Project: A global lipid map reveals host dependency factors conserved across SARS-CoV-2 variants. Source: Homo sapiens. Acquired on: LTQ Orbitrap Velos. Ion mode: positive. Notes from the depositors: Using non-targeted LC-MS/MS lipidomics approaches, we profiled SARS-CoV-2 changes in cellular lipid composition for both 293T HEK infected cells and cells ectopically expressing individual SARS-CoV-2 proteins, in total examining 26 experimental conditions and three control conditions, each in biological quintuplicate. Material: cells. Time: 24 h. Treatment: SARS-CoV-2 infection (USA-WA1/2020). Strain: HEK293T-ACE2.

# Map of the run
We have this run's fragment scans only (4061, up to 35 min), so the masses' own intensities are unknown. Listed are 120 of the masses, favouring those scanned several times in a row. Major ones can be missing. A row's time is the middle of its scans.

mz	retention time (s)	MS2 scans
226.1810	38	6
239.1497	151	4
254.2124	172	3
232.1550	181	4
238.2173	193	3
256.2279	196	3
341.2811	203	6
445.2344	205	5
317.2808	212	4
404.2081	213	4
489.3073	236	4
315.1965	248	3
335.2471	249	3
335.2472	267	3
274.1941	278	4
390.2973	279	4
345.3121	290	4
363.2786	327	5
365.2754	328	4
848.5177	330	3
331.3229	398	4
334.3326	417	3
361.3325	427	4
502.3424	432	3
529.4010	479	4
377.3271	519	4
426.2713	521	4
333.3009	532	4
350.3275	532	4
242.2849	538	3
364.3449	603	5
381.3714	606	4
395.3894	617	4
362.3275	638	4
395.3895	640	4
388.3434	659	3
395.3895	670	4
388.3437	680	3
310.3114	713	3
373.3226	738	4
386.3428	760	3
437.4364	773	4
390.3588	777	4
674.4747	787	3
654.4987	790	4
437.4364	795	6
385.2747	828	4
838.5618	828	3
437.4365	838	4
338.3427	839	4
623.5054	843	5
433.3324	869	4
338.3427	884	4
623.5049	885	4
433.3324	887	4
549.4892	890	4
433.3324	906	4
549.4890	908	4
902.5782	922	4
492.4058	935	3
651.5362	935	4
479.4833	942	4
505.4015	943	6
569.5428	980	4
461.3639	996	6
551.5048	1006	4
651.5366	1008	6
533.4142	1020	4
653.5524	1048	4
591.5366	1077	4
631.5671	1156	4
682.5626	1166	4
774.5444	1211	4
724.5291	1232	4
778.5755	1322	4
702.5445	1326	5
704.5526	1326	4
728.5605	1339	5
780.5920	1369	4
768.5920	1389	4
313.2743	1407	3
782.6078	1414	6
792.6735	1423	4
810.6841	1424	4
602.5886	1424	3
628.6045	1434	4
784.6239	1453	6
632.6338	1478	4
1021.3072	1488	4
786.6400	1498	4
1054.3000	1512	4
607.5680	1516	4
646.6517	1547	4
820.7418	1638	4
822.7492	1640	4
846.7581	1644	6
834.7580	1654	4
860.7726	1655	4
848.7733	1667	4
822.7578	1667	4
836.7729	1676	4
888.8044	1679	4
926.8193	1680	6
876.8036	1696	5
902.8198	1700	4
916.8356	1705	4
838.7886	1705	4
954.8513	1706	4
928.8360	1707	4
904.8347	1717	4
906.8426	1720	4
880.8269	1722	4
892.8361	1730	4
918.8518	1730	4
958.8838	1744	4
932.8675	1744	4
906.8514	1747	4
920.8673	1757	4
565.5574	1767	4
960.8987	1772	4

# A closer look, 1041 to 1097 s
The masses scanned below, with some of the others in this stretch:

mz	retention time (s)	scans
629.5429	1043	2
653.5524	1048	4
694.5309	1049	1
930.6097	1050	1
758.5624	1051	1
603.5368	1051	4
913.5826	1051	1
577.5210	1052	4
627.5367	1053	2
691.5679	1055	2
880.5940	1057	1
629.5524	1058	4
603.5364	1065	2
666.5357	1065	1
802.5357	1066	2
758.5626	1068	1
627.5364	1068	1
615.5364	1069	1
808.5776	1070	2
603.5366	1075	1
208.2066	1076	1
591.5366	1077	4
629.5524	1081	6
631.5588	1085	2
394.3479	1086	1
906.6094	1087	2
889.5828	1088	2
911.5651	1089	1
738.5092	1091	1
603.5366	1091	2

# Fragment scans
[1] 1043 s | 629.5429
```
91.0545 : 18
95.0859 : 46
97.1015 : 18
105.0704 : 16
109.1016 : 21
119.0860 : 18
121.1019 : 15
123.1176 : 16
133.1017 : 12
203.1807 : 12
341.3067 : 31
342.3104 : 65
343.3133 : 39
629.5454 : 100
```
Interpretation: Low-mass fragments fit 133.1017 C10H13+, 123.1176 C9H15+, 121.1019 C9H13+, 119.0860 C9H11+, 109.1016 C8H13+, 105.0704 C8H9+, 97.1015 C7H13+, 95.0859 C7H11+, 91.0545 C7H7+. Possible markers: 91.0545 (benzyl or tropylium).

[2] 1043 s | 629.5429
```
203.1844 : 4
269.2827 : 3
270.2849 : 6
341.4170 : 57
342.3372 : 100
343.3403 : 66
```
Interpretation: Tentative composition C41H71O4+. What was isolated is the M+2 isotope of that ion.

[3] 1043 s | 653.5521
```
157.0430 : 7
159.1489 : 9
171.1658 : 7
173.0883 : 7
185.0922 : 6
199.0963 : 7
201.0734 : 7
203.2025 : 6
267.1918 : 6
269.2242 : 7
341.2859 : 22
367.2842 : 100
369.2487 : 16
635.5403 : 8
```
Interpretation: Tentative composition C43H73O4+.
Fragment ions:
- 199.0963 C10H15O4+
- 341.2859 C24H37O+
- 367.2842 C22H39O4+
- 635.5403 C43H71O3+ loss of H2O

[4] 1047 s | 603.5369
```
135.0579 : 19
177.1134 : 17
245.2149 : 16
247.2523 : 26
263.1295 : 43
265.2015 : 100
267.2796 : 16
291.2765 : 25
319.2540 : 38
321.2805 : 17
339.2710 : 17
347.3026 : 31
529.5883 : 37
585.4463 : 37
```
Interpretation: Tentative composition C39H71O4+. Some main peaks are unassigned, so the spectrum may be mixed.

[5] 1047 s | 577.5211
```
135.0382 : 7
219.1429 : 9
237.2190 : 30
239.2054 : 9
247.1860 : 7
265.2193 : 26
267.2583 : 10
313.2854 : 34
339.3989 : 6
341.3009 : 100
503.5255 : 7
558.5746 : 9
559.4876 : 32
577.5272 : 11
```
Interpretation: Tentative composition C37H69O4+. This scan alone may not settle the call. Some main peaks are unassigned, so the spectrum may be mixed.

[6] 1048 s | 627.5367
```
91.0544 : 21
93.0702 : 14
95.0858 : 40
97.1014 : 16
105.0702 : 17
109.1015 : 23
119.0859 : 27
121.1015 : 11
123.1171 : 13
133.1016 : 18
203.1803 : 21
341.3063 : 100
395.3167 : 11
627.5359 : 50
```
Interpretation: Tentative composition C41H71O4+.
Fragment ions:
- 91.0544 C7H7+
- 93.0702 C7H9+
- 95.0858 C7H11+
- 97.1014 C7H13+
- 105.0702 C8H9+
- 109.1015 C8H13+
- 119.0859 C9H11+
- 121.1015 C9H13+
- 123.1171 C9H15+
- 133.1016 C10H13+
- 203.1803 C15H23+
- 341.3063 C21H41O3+
- 395.3167 C24H43O4+
- 627.5359 C41H71O4+ (precursor)

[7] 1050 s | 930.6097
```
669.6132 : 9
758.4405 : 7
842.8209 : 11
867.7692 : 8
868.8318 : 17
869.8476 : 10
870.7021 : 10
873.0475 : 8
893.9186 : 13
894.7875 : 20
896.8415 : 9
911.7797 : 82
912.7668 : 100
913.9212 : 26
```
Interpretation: Tentative composition C49H89NO13P+. Some main peaks are unassigned, so the spectrum may be mixed.

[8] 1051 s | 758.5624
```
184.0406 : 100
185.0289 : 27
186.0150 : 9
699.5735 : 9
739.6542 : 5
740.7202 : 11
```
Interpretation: A weak lead: PC 34:3, C42H78NO8P, [M+H]+. What was isolated is the M+2 isotope of that ion.

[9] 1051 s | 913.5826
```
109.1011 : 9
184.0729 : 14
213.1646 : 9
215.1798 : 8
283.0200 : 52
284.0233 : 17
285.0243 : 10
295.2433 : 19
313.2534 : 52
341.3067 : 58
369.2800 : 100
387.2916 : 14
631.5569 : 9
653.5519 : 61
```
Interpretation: C49H86O13P+; most likely C49H85O13P as [M+H]+. No structure assigned.
Fragment ions:
- 109.1011 C8H13+
- 213.1646 C16H21+
- 215.1798 C16H23+
- 295.2433 C22H31+
- 313.2534 C22H33O+
- 341.3067 C21H41O3+
- 369.2800 C25H37O2+
- 387.2916 C25H39O3+

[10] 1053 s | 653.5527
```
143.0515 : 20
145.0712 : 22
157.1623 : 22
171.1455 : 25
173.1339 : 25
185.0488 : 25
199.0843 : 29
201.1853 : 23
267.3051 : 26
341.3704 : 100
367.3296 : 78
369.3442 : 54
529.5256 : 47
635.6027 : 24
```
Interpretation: Ion formula C43H73O4+; adduct and structure open. This scan alone may not settle the call. Some main peaks are unassigned, so the spectrum may be mixed.

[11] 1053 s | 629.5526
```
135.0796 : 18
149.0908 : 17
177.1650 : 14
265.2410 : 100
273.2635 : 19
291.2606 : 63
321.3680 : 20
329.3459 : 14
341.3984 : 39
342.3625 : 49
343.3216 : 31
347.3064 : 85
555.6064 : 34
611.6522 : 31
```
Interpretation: Tentative composition C41H73O4+. Some main peaks are unassigned, so the spectrum may be mixed.

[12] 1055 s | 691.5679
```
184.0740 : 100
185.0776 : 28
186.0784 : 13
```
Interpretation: Tentative composition C38H78N2O6P+. What was isolated is the M+2 isotope of that ion.

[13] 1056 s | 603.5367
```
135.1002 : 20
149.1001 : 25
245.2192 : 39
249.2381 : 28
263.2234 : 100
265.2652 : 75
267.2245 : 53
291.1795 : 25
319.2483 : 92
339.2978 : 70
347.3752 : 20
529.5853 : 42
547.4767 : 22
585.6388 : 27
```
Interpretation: C39H71O4+; most likely C39H72O5 as [M+H-H2O]+. No structure assigned. Some main peaks are unassigned, so the spectrum may be mixed.

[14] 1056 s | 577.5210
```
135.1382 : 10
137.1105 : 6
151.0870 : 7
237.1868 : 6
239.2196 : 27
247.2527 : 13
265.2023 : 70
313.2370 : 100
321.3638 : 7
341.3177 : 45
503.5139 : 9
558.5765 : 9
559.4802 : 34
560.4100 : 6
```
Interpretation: Ion formula C37H69O4+; adduct and structure open. This scan alone may not settle the call. Some main peaks are unassigned, so the spectrum may be mixed.

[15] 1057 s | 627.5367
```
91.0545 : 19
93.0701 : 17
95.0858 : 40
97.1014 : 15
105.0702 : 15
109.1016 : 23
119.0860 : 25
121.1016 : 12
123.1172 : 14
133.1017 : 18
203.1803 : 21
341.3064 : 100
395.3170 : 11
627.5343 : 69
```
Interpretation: Tentative composition C41H71O4+.
Fragment ions:
- 91.0545 C7H7+
- 93.0701 C7H9+
- 95.0858 C7H11+
- 97.1014 C7H13+
- 105.0702 C8H9+
- 109.1016 C8H13+
- 119.0860 C9H11+
- 121.1016 C9H13+
- 123.1172 C9H15+
- 133.1017 C10H13+
- 203.1803 C15H23+
- 341.3064 C21H41O3+
- 395.3170 C24H43O4+
- 627.5343 C41H71O4+ (precursor)

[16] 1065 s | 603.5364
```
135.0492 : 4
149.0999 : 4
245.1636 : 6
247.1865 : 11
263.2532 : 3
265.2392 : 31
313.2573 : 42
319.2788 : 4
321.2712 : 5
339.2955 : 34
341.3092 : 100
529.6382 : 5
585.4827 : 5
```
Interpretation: Tentative composition C39H71O4+. Some main peaks are unassigned, so the spectrum may be mixed.

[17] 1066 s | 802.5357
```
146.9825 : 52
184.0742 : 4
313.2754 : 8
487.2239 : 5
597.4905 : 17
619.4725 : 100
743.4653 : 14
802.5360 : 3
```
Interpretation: C44H78NNaO8P+; most likely C44H78NO8P as [M+Na]+. No structure assigned. Likely class: Glycerophospholipids.
Fragment ions:
- 146.9825 C2H5NaO4P+
- 313.2754 C19H37O3+
- 487.2239 C25H37NaO6P+
- 743.4653 C41H69NaO8P+ loss of C3H9N
- 802.5360 C44H78NNaO8P+ (precursor)

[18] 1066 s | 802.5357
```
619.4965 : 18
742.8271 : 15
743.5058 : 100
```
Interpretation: C44H78NNaO8P+; most likely C44H78NO8P as [M+Na]+. No structure assigned. Likely class: Glycerophospholipids. This scan alone may not settle the call.
Fragment ions:
- 743.5058 C44H72O7P+

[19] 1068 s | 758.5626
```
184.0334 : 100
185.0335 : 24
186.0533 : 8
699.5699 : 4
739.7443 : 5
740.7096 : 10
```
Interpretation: Tentative composition C42H79NO8P+. What was isolated is the M+2 isotope of that ion.

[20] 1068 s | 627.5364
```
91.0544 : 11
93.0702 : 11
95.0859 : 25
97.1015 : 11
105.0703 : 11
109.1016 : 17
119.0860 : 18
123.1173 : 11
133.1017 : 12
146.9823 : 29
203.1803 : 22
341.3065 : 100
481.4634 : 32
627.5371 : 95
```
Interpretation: Tentative composition C41H71O4+.
Fragment ions:
- 91.0544 C7H7+
- 93.0702 C7H9+
- 95.0859 C7H11+
- 97.1015 C7H13+
- 105.0703 C8H9+
- 109.1016 C8H13+
- 119.0860 C9H11+
- 123.1173 C9H15+
- 133.1017 C10H13+
- 203.1803 C15H23+
- 341.3065 C21H41O3+
- 481.4634 C31H61O3+
- 627.5371 C41H71O4+ (precursor)

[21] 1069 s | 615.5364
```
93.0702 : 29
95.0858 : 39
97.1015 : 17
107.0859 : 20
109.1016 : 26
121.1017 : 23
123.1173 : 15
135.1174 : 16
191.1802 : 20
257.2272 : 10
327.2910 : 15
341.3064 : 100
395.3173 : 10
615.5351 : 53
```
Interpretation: Tentative composition C40H71O4+. Likely class: Glycerolipids.
Fragment ions:
- 93.0702 C7H9+
- 95.0858 C7H11+
- 97.1015 C7H13+
- 107.0859 C8H11+
- 109.1016 C8H13+
- 121.1017 C9H13+
- 123.1173 C9H15+
- 135.1174 C10H15+
- 191.1802 C14H23+
- 257.2272 C19H29+
- 327.2910 C20H39O3+
- 341.3064 C21H41O3+
- 395.3173 C24H43O4+
- 615.5351 C40H71O4+ (precursor)

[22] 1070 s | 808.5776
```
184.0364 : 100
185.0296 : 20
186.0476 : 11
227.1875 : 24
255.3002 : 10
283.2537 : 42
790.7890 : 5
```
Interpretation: A weak lead: PC 38:6, C46H80NO8P, [M+H]+. What was isolated is the M+2 isotope of that ion.

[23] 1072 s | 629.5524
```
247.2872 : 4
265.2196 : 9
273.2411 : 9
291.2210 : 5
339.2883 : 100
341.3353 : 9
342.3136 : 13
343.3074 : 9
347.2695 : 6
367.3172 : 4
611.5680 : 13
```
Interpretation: Tentative composition C41H73O4+.

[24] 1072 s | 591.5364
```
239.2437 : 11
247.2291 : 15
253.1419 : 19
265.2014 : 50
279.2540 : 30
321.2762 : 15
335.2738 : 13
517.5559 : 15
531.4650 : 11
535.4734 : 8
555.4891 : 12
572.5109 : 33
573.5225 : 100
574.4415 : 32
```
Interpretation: Tentative composition C38H71O4+.

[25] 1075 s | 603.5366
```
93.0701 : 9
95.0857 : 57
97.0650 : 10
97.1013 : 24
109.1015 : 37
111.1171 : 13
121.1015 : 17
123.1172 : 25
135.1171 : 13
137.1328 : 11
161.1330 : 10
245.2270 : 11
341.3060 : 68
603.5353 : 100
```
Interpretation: C39H71O4+; most likely C39H72O5 as [M+H-H2O]+. No structure assigned. Likely class: Glycerolipids.
Fragment ions:
- 93.0701 C7H9+
- 95.0857 C7H11+
- 97.0650 C6H9O+
- 97.1013 C7H13+
- 109.1015 C8H13+
- 111.1171 C8H15+
- 121.1015 C9H13+
- 123.1172 C9H15+
- 135.1171 C10H15+
- 137.1328 C10H17+
- 161.1330 C12H17+
- 245.2270 C18H29+
- 341.3060 C21H41O3+
- 603.5353 C39H71O4+ (precursor)

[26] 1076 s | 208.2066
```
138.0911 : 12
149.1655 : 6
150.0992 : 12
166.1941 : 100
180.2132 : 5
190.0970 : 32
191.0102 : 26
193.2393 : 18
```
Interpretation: Tentative composition C14H26N+. Some main peaks are unassigned, so the spectrum may be mixed.

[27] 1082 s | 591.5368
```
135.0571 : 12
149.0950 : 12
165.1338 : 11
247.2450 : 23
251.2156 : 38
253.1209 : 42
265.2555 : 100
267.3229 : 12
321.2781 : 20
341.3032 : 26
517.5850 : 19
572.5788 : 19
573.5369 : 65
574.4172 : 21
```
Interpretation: Tentative composition C38H71O4+. Some main peaks are unassigned, so the spectrum may be mixed.

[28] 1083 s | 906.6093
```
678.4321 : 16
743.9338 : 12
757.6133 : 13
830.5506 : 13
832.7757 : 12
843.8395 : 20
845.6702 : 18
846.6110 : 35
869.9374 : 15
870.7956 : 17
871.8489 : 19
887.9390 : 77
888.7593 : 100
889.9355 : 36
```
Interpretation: Tentative composition C47H89NO13P+. Some main peaks are unassigned, so the spectrum may be mixed.

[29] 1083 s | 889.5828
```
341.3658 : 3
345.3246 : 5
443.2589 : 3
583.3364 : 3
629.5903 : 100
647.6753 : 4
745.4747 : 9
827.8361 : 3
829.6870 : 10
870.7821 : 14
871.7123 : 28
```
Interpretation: A weak lead: PI 38:3, C47H85O13P, [M+H]+. This scan alone may not settle the call.
Fragment ions:
- 629.5903 C42H77O3+

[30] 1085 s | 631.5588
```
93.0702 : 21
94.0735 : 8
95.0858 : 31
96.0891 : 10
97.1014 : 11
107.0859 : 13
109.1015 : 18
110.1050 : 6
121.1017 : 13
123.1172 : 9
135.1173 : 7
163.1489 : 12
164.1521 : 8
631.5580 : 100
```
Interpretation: Low-mass fragments fit 163.1489 C12H19+, 135.1173 C10H15+, 123.1172 C9H15+, 121.1017 C9H13+, 109.1015 C8H13+, 107.0859 C8H11+, 97.1014 C7H13+, 95.0858 C7H11+, 93.0702 C7H9+.

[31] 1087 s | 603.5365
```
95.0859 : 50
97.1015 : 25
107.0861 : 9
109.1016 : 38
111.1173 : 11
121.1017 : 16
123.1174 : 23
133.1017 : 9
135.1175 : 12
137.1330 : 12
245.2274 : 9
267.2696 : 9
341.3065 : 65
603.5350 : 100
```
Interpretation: C39H71O4+; most likely C39H72O5 as [M+H-H2O]+. No structure assigned. Likely class: Glycerolipids.
Fragment ions:
- 95.0859 C7H11+
- 97.1015 C7H13+
- 107.0861 C8H11+
- 109.1016 C8H13+
- 111.1173 C8H15+
- 121.1017 C9H13+
- 123.1174 C9H15+
- 133.1017 C10H13+
- 135.1175 C10H15+
- 137.1330 C10H17+
- 245.2274 C18H29+
- 267.2696 C18H35O+
- 341.3065 C21H41O3+
- 603.5350 C39H71O4+ (precursor)

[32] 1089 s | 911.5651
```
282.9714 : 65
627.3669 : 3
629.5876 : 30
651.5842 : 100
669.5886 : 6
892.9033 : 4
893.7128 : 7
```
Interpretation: Appears at about the same time as scan 29, and together they fit one molecule, C47H85O13P, as [M+H]+ there and [M+Na]+ here. A weak lead: PI 38:3, C47H85O13P, [M+Na]+. This scan alone may not settle the call.

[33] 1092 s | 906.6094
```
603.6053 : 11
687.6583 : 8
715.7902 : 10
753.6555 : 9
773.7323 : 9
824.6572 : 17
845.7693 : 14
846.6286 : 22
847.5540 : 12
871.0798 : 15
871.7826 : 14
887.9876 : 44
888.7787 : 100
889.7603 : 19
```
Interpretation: Tentative composition C47H89NO13P+. This scan alone may not settle the call. Some main peaks are unassigned, so the spectrum may be mixed.

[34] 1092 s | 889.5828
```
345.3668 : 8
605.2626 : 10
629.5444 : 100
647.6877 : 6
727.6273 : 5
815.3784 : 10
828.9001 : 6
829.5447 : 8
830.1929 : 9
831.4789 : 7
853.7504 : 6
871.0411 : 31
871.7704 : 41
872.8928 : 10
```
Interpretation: Probably PI 38:3, C47H85O13P, as [M+H]+.

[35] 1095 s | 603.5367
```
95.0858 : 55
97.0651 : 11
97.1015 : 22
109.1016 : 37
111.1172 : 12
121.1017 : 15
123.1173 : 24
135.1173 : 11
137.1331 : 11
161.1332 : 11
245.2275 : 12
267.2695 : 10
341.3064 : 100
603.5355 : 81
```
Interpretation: Tentative composition C39H71O4+.
Fragment ions:
- 95.0858 C7H11+
- 97.0651 C6H9O+
- 97.1015 C7H13+
- 109.1016 C8H13+
- 111.1172 C8H15+
- 121.1017 C9H13+
- 123.1173 C9H15+
- 135.1173 C10H15+
- 137.1331 C10H17+
- 161.1332 C12H17+
- 245.2275 C18H29+
- 267.2695 C18H35O+
- 341.3064 C21H41O3+
- 603.5355 C39H71O4+ (precursor)

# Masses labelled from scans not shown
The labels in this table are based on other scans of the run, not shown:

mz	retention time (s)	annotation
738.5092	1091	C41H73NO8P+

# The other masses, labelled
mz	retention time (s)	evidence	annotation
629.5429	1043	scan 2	perhaps an isotope peak of C41H71O4+
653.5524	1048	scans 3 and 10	tentatively C43H73O4+
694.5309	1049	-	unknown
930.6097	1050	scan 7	tentatively C49H89NO13P+ (the spectrum may be mixed)
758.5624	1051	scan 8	perhaps an isotope peak of C42H79NO8P+
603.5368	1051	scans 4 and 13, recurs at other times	probably C39H72O5 [M+H-H2O]+ (the spectrum may be mixed) (perhaps background, or a peak's tail)
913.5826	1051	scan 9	probably C49H85O13P [M+H]+
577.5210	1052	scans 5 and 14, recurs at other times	tentatively C37H69O4+ (the spectrum may be mixed) (perhaps background, or a peak's tail)
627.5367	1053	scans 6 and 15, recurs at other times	tentatively C41H71O4+ (perhaps background, or a peak's tail)
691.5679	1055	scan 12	perhaps an isotope peak of C38H78N2O6P+
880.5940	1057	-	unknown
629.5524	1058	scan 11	tentatively C41H73O4+ (the spectrum may be mixed)
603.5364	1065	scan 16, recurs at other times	tentatively C39H71O4+ (the spectrum may be mixed) (perhaps background, or a peak's tail)
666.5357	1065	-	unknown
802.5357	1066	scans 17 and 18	probably C44H78NO8P [M+Na]+
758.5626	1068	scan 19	perhaps an isotope peak of C42H79NO8P+
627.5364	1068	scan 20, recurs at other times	tentatively C41H71O4+ (perhaps background, or a peak's tail)
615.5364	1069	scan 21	tentatively C40H71O4+
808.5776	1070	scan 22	perhaps an isotope peak of C46H81NO8P+
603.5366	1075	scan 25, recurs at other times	probably C39H72O5 [M+H-H2O]+ (perhaps background, or a peak's tail)
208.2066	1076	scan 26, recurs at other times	tentatively C14H26N+ (the spectrum may be mixed) (perhaps background, or a peak's tail)
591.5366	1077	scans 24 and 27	tentatively C38H71O4+
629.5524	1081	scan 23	tentatively C41H73O4+
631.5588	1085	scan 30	unknown
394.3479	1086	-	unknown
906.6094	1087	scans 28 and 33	tentatively C47H89NO13P+ (the spectrum may be mixed)
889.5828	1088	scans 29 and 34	likely PI 38:3, C47H85O13P [M+H]+
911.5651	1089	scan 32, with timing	probably [M+Na]+ of the molecule that gives 889.5828 (likely PI 38:3)
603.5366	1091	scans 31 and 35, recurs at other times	probably C39H72O5 [M+H-H2O]+ (perhaps background, or a peak's tail)

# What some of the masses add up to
- At 1088 s, 2 masses probably come from one molecule, likely PI 38:3 (C47H85O13P): 889.5828 [M+H]+ and 911.5651 [M+Na]+.